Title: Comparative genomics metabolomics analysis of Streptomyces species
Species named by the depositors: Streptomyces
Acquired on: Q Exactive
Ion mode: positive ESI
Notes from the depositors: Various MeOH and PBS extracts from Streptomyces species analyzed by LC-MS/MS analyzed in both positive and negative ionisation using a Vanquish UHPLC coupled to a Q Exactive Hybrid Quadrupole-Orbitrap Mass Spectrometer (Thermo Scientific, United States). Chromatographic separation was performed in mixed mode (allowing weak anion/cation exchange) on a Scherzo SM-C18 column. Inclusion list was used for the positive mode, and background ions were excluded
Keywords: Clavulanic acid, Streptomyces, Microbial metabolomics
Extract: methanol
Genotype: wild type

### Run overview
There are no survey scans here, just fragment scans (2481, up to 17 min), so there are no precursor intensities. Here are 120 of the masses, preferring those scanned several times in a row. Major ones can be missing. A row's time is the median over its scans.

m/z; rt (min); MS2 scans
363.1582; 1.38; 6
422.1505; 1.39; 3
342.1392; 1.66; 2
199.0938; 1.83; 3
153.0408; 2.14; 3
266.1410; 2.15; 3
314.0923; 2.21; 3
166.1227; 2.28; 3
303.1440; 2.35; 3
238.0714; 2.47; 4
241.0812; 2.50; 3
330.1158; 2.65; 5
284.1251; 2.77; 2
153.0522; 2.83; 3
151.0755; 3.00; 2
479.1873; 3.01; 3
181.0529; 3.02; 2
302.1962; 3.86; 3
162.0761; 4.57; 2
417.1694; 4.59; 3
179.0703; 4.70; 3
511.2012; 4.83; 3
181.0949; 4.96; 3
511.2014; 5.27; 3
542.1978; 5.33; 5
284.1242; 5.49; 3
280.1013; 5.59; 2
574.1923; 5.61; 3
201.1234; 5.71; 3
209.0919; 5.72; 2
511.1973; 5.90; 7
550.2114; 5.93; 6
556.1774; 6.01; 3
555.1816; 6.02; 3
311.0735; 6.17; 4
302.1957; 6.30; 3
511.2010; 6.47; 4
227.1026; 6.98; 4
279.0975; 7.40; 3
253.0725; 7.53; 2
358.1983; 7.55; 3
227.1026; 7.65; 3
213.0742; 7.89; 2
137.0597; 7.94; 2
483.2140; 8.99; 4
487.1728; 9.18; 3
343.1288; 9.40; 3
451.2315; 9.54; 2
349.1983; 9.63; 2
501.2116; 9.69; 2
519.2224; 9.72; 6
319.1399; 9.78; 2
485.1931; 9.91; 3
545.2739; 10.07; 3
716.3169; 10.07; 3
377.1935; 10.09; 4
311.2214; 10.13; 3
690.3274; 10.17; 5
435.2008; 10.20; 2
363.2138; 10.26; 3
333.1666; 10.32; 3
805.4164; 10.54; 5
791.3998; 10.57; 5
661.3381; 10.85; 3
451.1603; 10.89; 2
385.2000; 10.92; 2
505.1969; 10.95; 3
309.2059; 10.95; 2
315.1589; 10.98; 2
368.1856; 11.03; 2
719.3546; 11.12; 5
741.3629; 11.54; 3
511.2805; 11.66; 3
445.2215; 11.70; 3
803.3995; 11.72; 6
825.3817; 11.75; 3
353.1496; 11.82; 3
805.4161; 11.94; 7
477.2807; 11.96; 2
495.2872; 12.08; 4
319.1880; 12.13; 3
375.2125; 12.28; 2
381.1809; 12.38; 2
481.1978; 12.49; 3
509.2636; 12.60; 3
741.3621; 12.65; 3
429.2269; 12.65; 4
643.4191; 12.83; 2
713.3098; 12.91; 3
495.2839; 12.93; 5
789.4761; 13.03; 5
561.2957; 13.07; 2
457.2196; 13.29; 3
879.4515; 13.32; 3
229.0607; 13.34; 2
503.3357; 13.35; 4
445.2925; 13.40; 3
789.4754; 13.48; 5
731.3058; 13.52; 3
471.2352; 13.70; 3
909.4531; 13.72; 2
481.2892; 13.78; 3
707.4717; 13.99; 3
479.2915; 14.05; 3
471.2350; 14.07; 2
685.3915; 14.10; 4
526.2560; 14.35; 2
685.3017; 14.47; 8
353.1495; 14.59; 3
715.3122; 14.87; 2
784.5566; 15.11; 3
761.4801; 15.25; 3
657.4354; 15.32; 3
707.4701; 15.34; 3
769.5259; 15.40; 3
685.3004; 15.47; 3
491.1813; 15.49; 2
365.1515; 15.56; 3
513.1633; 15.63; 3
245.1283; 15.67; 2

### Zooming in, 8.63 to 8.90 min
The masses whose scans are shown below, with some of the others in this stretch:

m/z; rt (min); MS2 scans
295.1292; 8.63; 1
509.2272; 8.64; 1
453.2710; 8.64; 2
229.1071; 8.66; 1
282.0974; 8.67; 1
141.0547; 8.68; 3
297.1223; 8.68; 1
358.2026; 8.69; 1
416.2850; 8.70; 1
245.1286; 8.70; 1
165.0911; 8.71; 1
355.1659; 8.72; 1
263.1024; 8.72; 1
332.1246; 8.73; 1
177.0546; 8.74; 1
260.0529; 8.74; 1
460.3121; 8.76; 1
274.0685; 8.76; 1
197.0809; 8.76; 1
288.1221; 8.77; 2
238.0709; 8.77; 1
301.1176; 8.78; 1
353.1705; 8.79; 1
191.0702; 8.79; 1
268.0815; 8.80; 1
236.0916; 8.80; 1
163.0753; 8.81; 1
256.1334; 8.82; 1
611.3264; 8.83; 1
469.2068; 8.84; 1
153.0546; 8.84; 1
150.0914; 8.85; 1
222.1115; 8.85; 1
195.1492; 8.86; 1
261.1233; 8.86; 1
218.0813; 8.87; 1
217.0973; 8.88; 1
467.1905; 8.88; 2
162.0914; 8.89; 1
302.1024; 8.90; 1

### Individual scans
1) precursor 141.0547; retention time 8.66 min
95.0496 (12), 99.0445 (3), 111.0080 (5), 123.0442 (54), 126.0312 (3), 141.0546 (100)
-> Ion C7H9O3+, likely [M+H]+ of C7H8O3; structure open. Estimated probability 0.81.
Peaks: 141.0546 C7H9O3+ precursor; 123.0442 C7H7O2+ (loss of H2O); 111.0080 C5H3O3+ (loss of C2H6); 99.0445 C5H7O2+ (loss of C2H2O); 95.0496 C6H7O+ (loss of CH2O2)

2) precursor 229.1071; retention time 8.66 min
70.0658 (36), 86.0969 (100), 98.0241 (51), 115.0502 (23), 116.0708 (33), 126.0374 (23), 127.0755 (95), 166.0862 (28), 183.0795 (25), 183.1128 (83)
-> Fragments with one fitting formula: 127.0755 C7H11O2+, 86.0969 C5H12N+. Commonly read as 86.0969 (leucine or isoleucine immonium), though other structures fit. Formula: undetermined. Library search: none.

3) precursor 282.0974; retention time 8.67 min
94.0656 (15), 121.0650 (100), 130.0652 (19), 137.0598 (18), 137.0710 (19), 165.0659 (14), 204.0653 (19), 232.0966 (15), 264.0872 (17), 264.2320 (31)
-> Ion C13H16NO6+, likely [M+H]+ of C13H15NO6; structure open. Estimated probability 0.83.
Peaks: 264.0872 C13H14NO5+ (loss of H2O); 204.0653 C11H10NO3+ (loss of C2H6O3); 137.0598 C8H9O2+; 130.0652 C9H8N+; 121.0650 C8H9O+; 94.0656 C6H8N+

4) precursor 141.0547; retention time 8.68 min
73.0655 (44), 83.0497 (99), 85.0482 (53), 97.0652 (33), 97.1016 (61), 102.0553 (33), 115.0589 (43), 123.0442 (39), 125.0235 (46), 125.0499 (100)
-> The ion is C7H9O3+. Much of the strong signal is not assigned to this ion.

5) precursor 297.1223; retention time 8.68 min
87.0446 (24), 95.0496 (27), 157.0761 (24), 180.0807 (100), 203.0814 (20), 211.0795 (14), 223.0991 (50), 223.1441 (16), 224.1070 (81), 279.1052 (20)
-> Ion C17H17N2O3+, likely [M+H]+ of C17H16N2O3; structure open. Estimated probability 0.96. Likely class: Harmala alkaloids.
Chance of each structure for C17H16N2O3 [M+H]+: Cc1ccc(C2NC(C(=O)O)Cc3c2[nH]c2ccccc32)o1 (in silico), p=0.16; none of these, p=0.84
Peaks: 224.1070 C15H14NO+ (loss of C2H3NO2); 223.0991 C15H13NO+•; 203.0814 C11H11N2O2+ (loss of C6H6O); 180.0807 C13H10N+; 157.0761 C10H9N2+; 95.0496 C6H7O+; 87.0446 C4H7O2+

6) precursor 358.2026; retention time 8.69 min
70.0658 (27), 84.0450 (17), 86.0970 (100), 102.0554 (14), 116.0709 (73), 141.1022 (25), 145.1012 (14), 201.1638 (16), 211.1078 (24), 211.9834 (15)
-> Best ion formula, uncertain: C21H28NO4+. A better scan would help confirm this. Estimated probability 0.68.
Peaks: 201.1638 C15H21+; 145.1012 C11H13+; 116.0709 C5H10NO2+; 102.0554 C4H8NO2+; 86.0970 C5H12N+; 84.0450 C4H6NO+; 70.0658 C4H8N+

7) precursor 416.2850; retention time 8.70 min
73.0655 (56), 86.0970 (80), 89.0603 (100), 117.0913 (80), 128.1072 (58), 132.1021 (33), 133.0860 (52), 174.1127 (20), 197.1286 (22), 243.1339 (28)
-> Fragments with one fitting formula: 174.1127 C8H16NO3+, 133.0860 C6H13O3+, 132.1021 C6H14NO2+, 128.1072 C7H14NO+, 117.0913 C6H13O2+, 89.0603 C4H9O2+, 86.0970 C5H12N+. Commonly read as 133.0860 (polyethylene glycol unit), 89.0603 (polyethylene glycol unit), 86.0970 (leucine or isoleucine immonium), though other structures fit. Formula: undetermined. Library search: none.

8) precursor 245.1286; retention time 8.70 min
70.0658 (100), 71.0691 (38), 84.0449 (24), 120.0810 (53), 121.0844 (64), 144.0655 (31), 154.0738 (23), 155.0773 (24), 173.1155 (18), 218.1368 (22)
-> Likely cyclo(L-Phe-D-Pro), O=C1NC(Cc2ccccc2)C(=O)N2CCCC12 or a close isomer (C14H16N2O2, [M+H]+). Estimated probability 0.85.
Peaks: 154.0738 C7H10N2O2+•; 120.0810 C8H10N+; 84.0449 C4H6NO+; 70.0658 C4H8N+

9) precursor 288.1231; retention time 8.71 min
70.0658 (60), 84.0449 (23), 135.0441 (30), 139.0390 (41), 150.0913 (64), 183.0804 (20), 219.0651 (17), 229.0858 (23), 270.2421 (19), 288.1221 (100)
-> Ion C16H18NO4+, likely [M+H]+ of C16H17NO4; structure open. Estimated probability 0.72.
Peaks: 288.1221 C16H18NO4+ precursor; 229.0858 C14H13O3+ (loss of C2H5NO); 219.0651 C12H11O4+ (loss of C4H7N); 183.0804 C13H11O+; 150.0913 C9H12NO+; 139.0390 C7H7O3+; 135.0441 C8H7O2+; 84.0449 C4H6NO+; 70.0658 C4H8N+

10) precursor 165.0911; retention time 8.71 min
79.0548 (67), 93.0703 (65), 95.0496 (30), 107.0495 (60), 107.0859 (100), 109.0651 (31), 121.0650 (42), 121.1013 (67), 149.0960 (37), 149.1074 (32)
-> Neutral losses: CO2 to 121.1013. Fragments with one fitting formula: 149.0960 C10H13O+, 121.1013 C9H13+, 121.0650 C8H9O+, 109.0651 C7H9O+, 107.0859 C8H11+, 107.0495 C7H7O+, 95.0496 C6H7O+, 93.0703 C7H9+, 79.0548 C6H7+. Formula: undetermined. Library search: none.

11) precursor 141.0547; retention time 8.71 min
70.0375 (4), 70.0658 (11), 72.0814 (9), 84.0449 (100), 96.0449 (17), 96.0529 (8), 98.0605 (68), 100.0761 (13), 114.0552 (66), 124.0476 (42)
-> Fragments with one fitting formula: 96.0449 C5H6NO+, 84.0449 C4H6NO+. Commonly read as 84.0449 (glutamate or glutamine fragment), though other structures fit. Formula: undetermined. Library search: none.

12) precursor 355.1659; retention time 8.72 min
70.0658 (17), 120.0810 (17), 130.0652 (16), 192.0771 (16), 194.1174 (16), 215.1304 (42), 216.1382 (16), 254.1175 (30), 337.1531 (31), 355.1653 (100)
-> Ion C20H23N2O4+, likely [M+H]+ of C20H22N2O4; structure open. A better scan would help confirm this. Estimated probability 0.76.
Chance of each structure for C20H22N2O4 [M+H]+: Asperorydine H, CNc1cccc2c1C(=O)C1C3C(O)=C(C(C)=O)C(=O)N3C(C)(C)C1C2, p=0.46; none of these, p=0.54
Peaks: 355.1653 C20H23N2O4+ precursor; 254.1175 C16H16NO2+; 216.1382 C14H18NO+; 215.1304 C14H17NO+•; 194.1174 C11H16NO2+; 130.0652 C9H8N+; 120.0810 C8H10N+; 70.0658 C4H8N+

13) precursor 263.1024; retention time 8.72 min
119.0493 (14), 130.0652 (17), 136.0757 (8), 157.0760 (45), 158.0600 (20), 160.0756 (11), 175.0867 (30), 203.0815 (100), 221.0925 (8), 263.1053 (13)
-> Ion C13H15N2O4+, likely [M+H]+ of C13H14N2O4; structure open. Estimated probability 0.89.
Peaks: 263.1053 C13H15N2O4+ precursor; 221.0925 C11H13N2O3+ (loss of C2H2O); 203.0815 C11H11N2O2+ (loss of C2H4O2); 175.0867 C10H11N2O+ (loss of C3H4O3); 160.0756 C10H10NO+; 158.0600 C10H8NO+; 157.0760 C10H9N2+; 136.0757 C8H10NO+; 130.0652 C9H8N+; 119.0493 C8H7O+

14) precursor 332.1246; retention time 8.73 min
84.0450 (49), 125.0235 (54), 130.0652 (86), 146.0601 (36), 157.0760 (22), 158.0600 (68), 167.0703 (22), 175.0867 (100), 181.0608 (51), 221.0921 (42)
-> Ion C16H18N3O5+, likely [M+H]+ of C16H17N3O5; structure open. A better scan would help confirm this. Estimated probability 0.72.
Peaks: 221.0921 C11H13N2O3+; 181.0608 C8H9N2O3+; 175.0867 C10H11N2O+; 167.0703 C9H11O3+; 158.0600 C10H8NO+; 157.0760 C10H9N2+; 146.0601 C9H8NO+; 130.0652 C9H8N+; 125.0235 C6H5O3+; 84.0450 C4H6NO+

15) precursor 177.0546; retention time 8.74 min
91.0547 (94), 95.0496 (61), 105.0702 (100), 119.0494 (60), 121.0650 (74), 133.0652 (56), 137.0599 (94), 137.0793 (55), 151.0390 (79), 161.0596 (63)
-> The ion is C10H9O3+. Estimated probability 1.00.
Chance of each structure for C10H10O4 [M+H-H2O]+: Piperonyl acetate, CC(=O)OCc1ccc2c(c1)OCO2, p=0.12; none of these, p=0.88
Peaks: 151.0390 C8H7O3+ (loss of C2H2); 133.0652 C9H9O+ (loss of CO2); 121.0650 C8H9O+ (loss of C2O2); 119.0494 C8H7O+ (loss of C2H2O2); 105.0702 C8H9+ (loss of C2O3); 95.0496 C6H7O+ (loss of C4H2O2); 91.0547 C7H7+ (loss of C3H2O3)

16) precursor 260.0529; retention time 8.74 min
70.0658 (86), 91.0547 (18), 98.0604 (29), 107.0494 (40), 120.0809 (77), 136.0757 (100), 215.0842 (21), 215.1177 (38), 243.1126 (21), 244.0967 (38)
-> Best ion formula, uncertain: C11H11NNaO5+. This ion alone may not settle the call. Estimated probability 0.81.
Peaks: 136.0757 C8H10NO+; 120.0809 C8H10N+; 107.0494 C7H7O+; 98.0604 C5H8NO+; 91.0547 C7H7+; 70.0658 C4H8N+

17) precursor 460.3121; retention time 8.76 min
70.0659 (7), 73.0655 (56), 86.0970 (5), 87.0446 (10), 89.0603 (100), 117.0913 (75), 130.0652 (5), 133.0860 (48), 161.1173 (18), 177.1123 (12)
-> Likely PEG-10EO, CCOCCOCCOCCOCCOCCOCCOCCOCCOCCO (C20H42O10, [M+NH4]+). Estimated probability 0.72.
Chance of each structure for C20H42O10 [M+NH4]+: PEG-10EO, CCOCCOCCOCCOCCOCCOCCOCCOCCOCCO, p=0.72; none of these, p=0.28
Peaks: 177.1123 C8H17O4+; 161.1173 C8H17O3+; 133.0860 C6H13O3+; 117.0913 C6H13O2+; 89.0603 C4H9O2+; 87.0446 C4H7O2+; 73.0655 C4H9O+

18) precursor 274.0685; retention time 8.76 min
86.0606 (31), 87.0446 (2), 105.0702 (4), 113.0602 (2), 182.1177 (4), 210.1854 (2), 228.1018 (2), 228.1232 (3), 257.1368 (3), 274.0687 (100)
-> Formula candidates: C7H17NO8P+, score 0.67; C10H16N3O2S2+, score 0.26. If right, neutral C7H16NO8P, [M+H]+. If C7H17NO8P+: peaks explained: 113.0602 C6H9O2+, 87.0446 C4H7O2+, 86.0606 C4H8NO+. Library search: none.

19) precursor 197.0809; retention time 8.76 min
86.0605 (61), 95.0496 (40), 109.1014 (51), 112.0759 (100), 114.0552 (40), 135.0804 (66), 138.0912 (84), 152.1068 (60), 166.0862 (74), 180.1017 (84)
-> Fragments with one fitting formula: 135.0804 C9H11O+, 109.1014 C8H13+, 95.0496 C6H7O+, 86.0605 C4H8NO+. Formula: undetermined. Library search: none.

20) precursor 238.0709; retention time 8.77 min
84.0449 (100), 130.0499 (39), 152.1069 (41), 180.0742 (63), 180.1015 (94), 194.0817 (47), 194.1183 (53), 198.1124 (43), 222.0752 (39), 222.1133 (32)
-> Best ion formula, uncertain: C11H12NO5+. Estimated probability 0.83.
Peaks: 194.0817 C10H12NO3+ (loss of CO2); 130.0499 C5H8NO3+; 84.0449 C4H6NO+

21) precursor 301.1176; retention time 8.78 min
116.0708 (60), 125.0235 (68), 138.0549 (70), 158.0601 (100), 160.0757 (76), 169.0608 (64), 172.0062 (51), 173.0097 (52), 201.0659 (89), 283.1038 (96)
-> Ion C16H17N2O4+, likely [M+H]+ of C16H16N2O4; structure open. A better scan would help confirm this. Estimated probability 0.74.
Chance of each structure for C16H16N2O4 [M+H]+: C=CC1=C(C)C(=CC2=NC(=O)C(CCC(=O)O)=C2C)NC1=O, p=0.12; none of these, p=0.88
Peaks: 201.0659 C11H9N2O2+; 169.0608 C7H9N2O3+; 160.0757 C10H10NO+; 158.0601 C10H8NO+; 138.0549 C7H8NO2+; 125.0235 C6H5O3+; 116.0708 C5H10NO2+

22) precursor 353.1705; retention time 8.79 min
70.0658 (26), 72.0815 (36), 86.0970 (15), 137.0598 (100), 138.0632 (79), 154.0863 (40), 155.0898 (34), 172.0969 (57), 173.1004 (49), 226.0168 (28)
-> Fragments with one fitting formula: 172.0969 C8H14NO3+, 154.0863 C8H12NO2+, 86.0970 C5H12N+. Commonly read as 86.0970 (leucine or isoleucine immonium), though other structures fit. Formula: undetermined. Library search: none.

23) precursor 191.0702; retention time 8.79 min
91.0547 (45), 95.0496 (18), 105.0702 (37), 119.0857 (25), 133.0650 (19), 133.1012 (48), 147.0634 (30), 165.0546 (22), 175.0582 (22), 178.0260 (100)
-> The ion is C11H11O3+. Estimated probability 1.00.
Peaks: 165.0546 C9H9O3+ (loss of C2H2); 133.0650 C9H9O+ (loss of C2H2O2); 119.0857 C9H11+ (loss of C2O3); 105.0702 C8H9+ (loss of C3H2O3); 95.0496 C6H7O+ (loss of C5H4O2); 91.0547 C7H7+

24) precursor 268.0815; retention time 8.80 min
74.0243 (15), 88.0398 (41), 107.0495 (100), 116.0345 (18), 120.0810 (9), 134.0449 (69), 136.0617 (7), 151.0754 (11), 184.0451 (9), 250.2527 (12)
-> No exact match. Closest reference: Phenylacetylaspartic acid, O=C(O)CC(NC(=O)Cc1ccccc1)C(=O)O ([M+H]+ 252.0866), shifted by +15.9949 (+O). That gives C12H13NO6 ([M+H]+). Treat the relationship as a lead only.
Peaks: 134.0449 C4H8NO4+; 116.0345 C4H6NO3+; 107.0495 C7H7O+; 88.0398 C3H6NO2+; 74.0243 C2H4NO2+

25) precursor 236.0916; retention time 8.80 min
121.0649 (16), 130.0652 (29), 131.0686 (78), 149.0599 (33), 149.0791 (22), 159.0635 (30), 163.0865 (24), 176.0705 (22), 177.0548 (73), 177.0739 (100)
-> The ion is C12H14NO4+. This ion alone may not settle the call. Much of the strong signal is not assigned to this ion.

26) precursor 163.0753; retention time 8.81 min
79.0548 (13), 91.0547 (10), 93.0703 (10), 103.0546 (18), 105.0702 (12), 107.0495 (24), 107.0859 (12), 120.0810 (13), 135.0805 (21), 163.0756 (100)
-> The ion is best explained as C10H11O2+.
Peaks: 163.0756 C10H11O2+ precursor; 135.0805 C9H11O+ (loss of CO); 107.0859 C8H11+ (loss of C2O2); 107.0495 C7H7O+ (loss of C3H4O); 105.0702 C8H9+ (loss of C2H2O2); 103.0546 C8H7+ (loss of C2H4O2); 93.0703 C7H9+ (loss of C3H2O2); 91.0547 C7H7+ (loss of C3H4O2); 79.0548 C6H7+ (loss of C4H4O2)

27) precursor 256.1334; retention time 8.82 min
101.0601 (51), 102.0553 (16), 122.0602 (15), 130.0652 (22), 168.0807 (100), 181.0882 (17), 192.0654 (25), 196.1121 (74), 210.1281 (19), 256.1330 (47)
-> The ion is C16H18NO2+. Estimated probability 1.00.
Chance of each structure for C16H19NO3 [M+H-H2O]+: Prodolic acid, CCCC1(CC(=O)O)OCCc2c1[nH]c1ccccc21, p=0.13; none of these, p=0.87
Peaks: 256.1330 C16H18NO2+ precursor; 210.1281 C15H16N+ (loss of CH2O2); 196.1121 C14H14N+ (loss of C2H4O2); 181.0882 C13H11N+•; 168.0807 C12H10N+ (loss of C4H8O2); 130.0652 C9H8N+; 122.0602 C7H8NO+; 102.0553 C4H8NO2+; 101.0601 C5H9O2+

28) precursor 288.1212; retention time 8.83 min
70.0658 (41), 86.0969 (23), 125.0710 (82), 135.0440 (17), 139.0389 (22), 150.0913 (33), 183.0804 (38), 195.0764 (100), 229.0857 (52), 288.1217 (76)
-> Fragments with one fitting formula: 150.0913 C9H12NO+, 139.0389 C7H7O3+, 125.0710 C6H9N2O+, 86.0969 C5H12N+. Commonly read as 86.0969 (leucine or isoleucine immonium), though other structures fit. Formula: undetermined. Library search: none.

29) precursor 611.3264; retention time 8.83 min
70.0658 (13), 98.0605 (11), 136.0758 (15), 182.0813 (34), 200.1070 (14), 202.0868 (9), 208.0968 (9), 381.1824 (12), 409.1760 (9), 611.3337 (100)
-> Fragments with one fitting formula: 136.0758 C8H10NO+, 98.0605 C5H8NO+. Commonly read as 136.0758 (tyrosine immonium), though other structures fit. Formula candidates: C33H47N4O5S+, score 0.08. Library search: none.

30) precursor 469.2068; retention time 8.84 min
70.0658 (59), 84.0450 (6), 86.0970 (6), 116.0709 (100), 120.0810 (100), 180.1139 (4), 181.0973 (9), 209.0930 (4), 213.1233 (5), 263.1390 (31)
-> Fragments with one fitting formula: 120.0810 C8H10N+, 116.0709 C5H10NO2+, 86.0970 C5H12N+, 84.0450 C4H6NO+. Commonly read as 120.0810 (phenylalanine immonium), though other structures fit. Formula: undetermined. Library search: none.

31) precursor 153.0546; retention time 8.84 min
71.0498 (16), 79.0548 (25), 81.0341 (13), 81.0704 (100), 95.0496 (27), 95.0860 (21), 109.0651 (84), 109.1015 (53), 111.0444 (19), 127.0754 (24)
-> The ion is C8H9O3+. Estimated probability 1.00.
Peaks: 111.0444 C6H7O2+ (loss of C2H2O); 109.0651 C7H9O+ (loss of CO2); 95.0496 C6H7O+ (loss of C2H2O2); 81.0704 C6H9+ (loss of C2O3); 81.0341 C5H5O+ (loss of C3H4O2); 79.0548 C6H7+ (loss of C2H2O3); 71.0498 C4H7O+ (loss of C4H2O2)

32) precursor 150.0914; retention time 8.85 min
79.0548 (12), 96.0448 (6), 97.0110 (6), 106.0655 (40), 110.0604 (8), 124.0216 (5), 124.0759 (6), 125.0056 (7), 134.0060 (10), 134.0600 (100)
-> The ion is C9H12NO+. Estimated probability 1.00.
Peaks: 134.0600 C8H8NO+ (loss of CH4); 124.0759 C7H10NO+ (loss of C2H2); 110.0604 C6H8NO+ (loss of C3H4); 106.0655 C7H8N+ (loss of C2H4O); 96.0448 C5H6NO+ (loss of C4H6); 79.0548 C6H7+ (loss of C3H5NO)

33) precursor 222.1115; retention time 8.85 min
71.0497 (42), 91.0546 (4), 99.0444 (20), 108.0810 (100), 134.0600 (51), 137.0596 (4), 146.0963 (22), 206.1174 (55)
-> Fragments with one fitting formula: 146.0963 C10H12N+, 134.0600 C8H8NO+, 108.0810 C7H10N+, 99.0444 C5H7O2+, 71.0497 C4H7O+. Formula: undetermined. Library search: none.

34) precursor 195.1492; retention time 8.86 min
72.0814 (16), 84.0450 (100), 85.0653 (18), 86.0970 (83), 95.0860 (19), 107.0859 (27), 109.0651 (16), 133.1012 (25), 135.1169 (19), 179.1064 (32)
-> The ion is C11H19N2O+. A better scan would help confirm this. Estimated probability 0.96.
Peaks: 135.1169 C10H15+ (loss of CH4N2O); 133.1012 C10H13+ (loss of CH6N2O); 109.0651 C7H9O+ (loss of C4H10N2); 107.0859 C8H11+ (loss of C3H8N2O); 95.0860 C7H11+; 86.0970 C5H12N+; 85.0653 C5H9O+; 84.0450 C4H6NO+; 72.0814 C4H10N+

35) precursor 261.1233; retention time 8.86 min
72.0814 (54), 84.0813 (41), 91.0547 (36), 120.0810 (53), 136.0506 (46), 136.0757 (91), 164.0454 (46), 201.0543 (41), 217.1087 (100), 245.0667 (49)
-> Best ion formula, uncertain: C14H17N2O3+. Estimated probability 0.69.
Chance of each structure for C14H16N2O3 [M+H]+: cyclo(tyrosyl-prolyl), O=C1NC(Cc2ccc(O)cc2)C(=O)N2CCCC12, p=0.25; none of these, p=0.75
Peaks: 201.0543 C12H9O3+ (loss of C2H8N2); 136.0757 C8H10NO+; 120.0810 C8H10N+; 91.0547 C7H7+; 84.0813 C5H10N+; 72.0814 C4H10N+

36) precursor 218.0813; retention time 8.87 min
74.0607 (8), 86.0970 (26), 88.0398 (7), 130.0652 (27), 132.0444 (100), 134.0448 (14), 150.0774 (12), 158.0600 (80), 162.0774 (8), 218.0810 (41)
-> The ion is C12H12NO3+. Estimated probability 0.97.
Peaks: 218.0810 C12H12NO3+ precursor; 158.0600 C10H8NO+ (loss of C2H4O2); 132.0444 C8H6NO+ (loss of C4H6O2); 130.0652 C9H8N+ (loss of C3H4O3); 88.0398 C3H6NO2+

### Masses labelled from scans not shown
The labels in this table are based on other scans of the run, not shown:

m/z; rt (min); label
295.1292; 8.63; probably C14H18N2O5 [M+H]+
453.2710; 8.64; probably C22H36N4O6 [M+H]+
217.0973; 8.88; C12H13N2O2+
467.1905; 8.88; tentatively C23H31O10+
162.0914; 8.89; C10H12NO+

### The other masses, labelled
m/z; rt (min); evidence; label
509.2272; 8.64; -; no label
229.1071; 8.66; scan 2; no label
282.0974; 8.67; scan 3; probably C13H15NO6 [M+H]+
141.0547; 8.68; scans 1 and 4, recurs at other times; probably C7H8O3 [M+H]+ (perhaps background, or a peak's tail)
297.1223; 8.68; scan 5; probably C17H16N2O3 [M+H]+
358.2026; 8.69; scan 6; tentatively C21H28NO4+
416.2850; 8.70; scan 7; no label
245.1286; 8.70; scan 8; likely cyclo(L-Phe-D-Pro) or an isomer, C14H16N2O2 [M+H]+
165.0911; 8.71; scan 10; no label
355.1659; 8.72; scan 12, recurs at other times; probably C20H22N2O4 [M+H]+ (perhaps background, or a peak's tail)
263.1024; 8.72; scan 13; probably C13H14N2O4 [M+H]+
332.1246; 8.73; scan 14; probably C16H17N3O5 [M+H]+
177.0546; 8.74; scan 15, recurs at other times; C10H9O3+ (perhaps background, or a peak's tail)
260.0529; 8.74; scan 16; tentatively C11H11NNaO5+
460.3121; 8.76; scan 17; likely PEG-10EO, C20H42O10 [M+NH4]+, usually a lab contaminant
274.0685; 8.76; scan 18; no label
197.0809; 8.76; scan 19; no label
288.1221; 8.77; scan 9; probably C16H17NO4 [M+H]+
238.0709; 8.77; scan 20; tentatively C11H12NO5+
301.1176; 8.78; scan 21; probably C16H16N2O4 [M+H]+
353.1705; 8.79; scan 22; no label
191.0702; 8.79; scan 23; C11H11O3+
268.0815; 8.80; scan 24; probably C12H13NO6 [M+H]+
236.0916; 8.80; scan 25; probably C12H14NO4+ (the spectrum may be mixed)
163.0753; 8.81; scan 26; C10H11O2+
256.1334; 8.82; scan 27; C16H18NO2+
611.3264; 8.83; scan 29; no label
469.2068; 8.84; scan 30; no label
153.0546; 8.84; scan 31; C8H9O3+
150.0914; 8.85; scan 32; C9H12NO+
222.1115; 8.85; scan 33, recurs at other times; no label (perhaps background, or a peak's tail)
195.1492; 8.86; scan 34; probably C11H19N2O+
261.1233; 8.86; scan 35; tentatively C14H17N2O3+
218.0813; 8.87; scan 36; C12H12NO3+
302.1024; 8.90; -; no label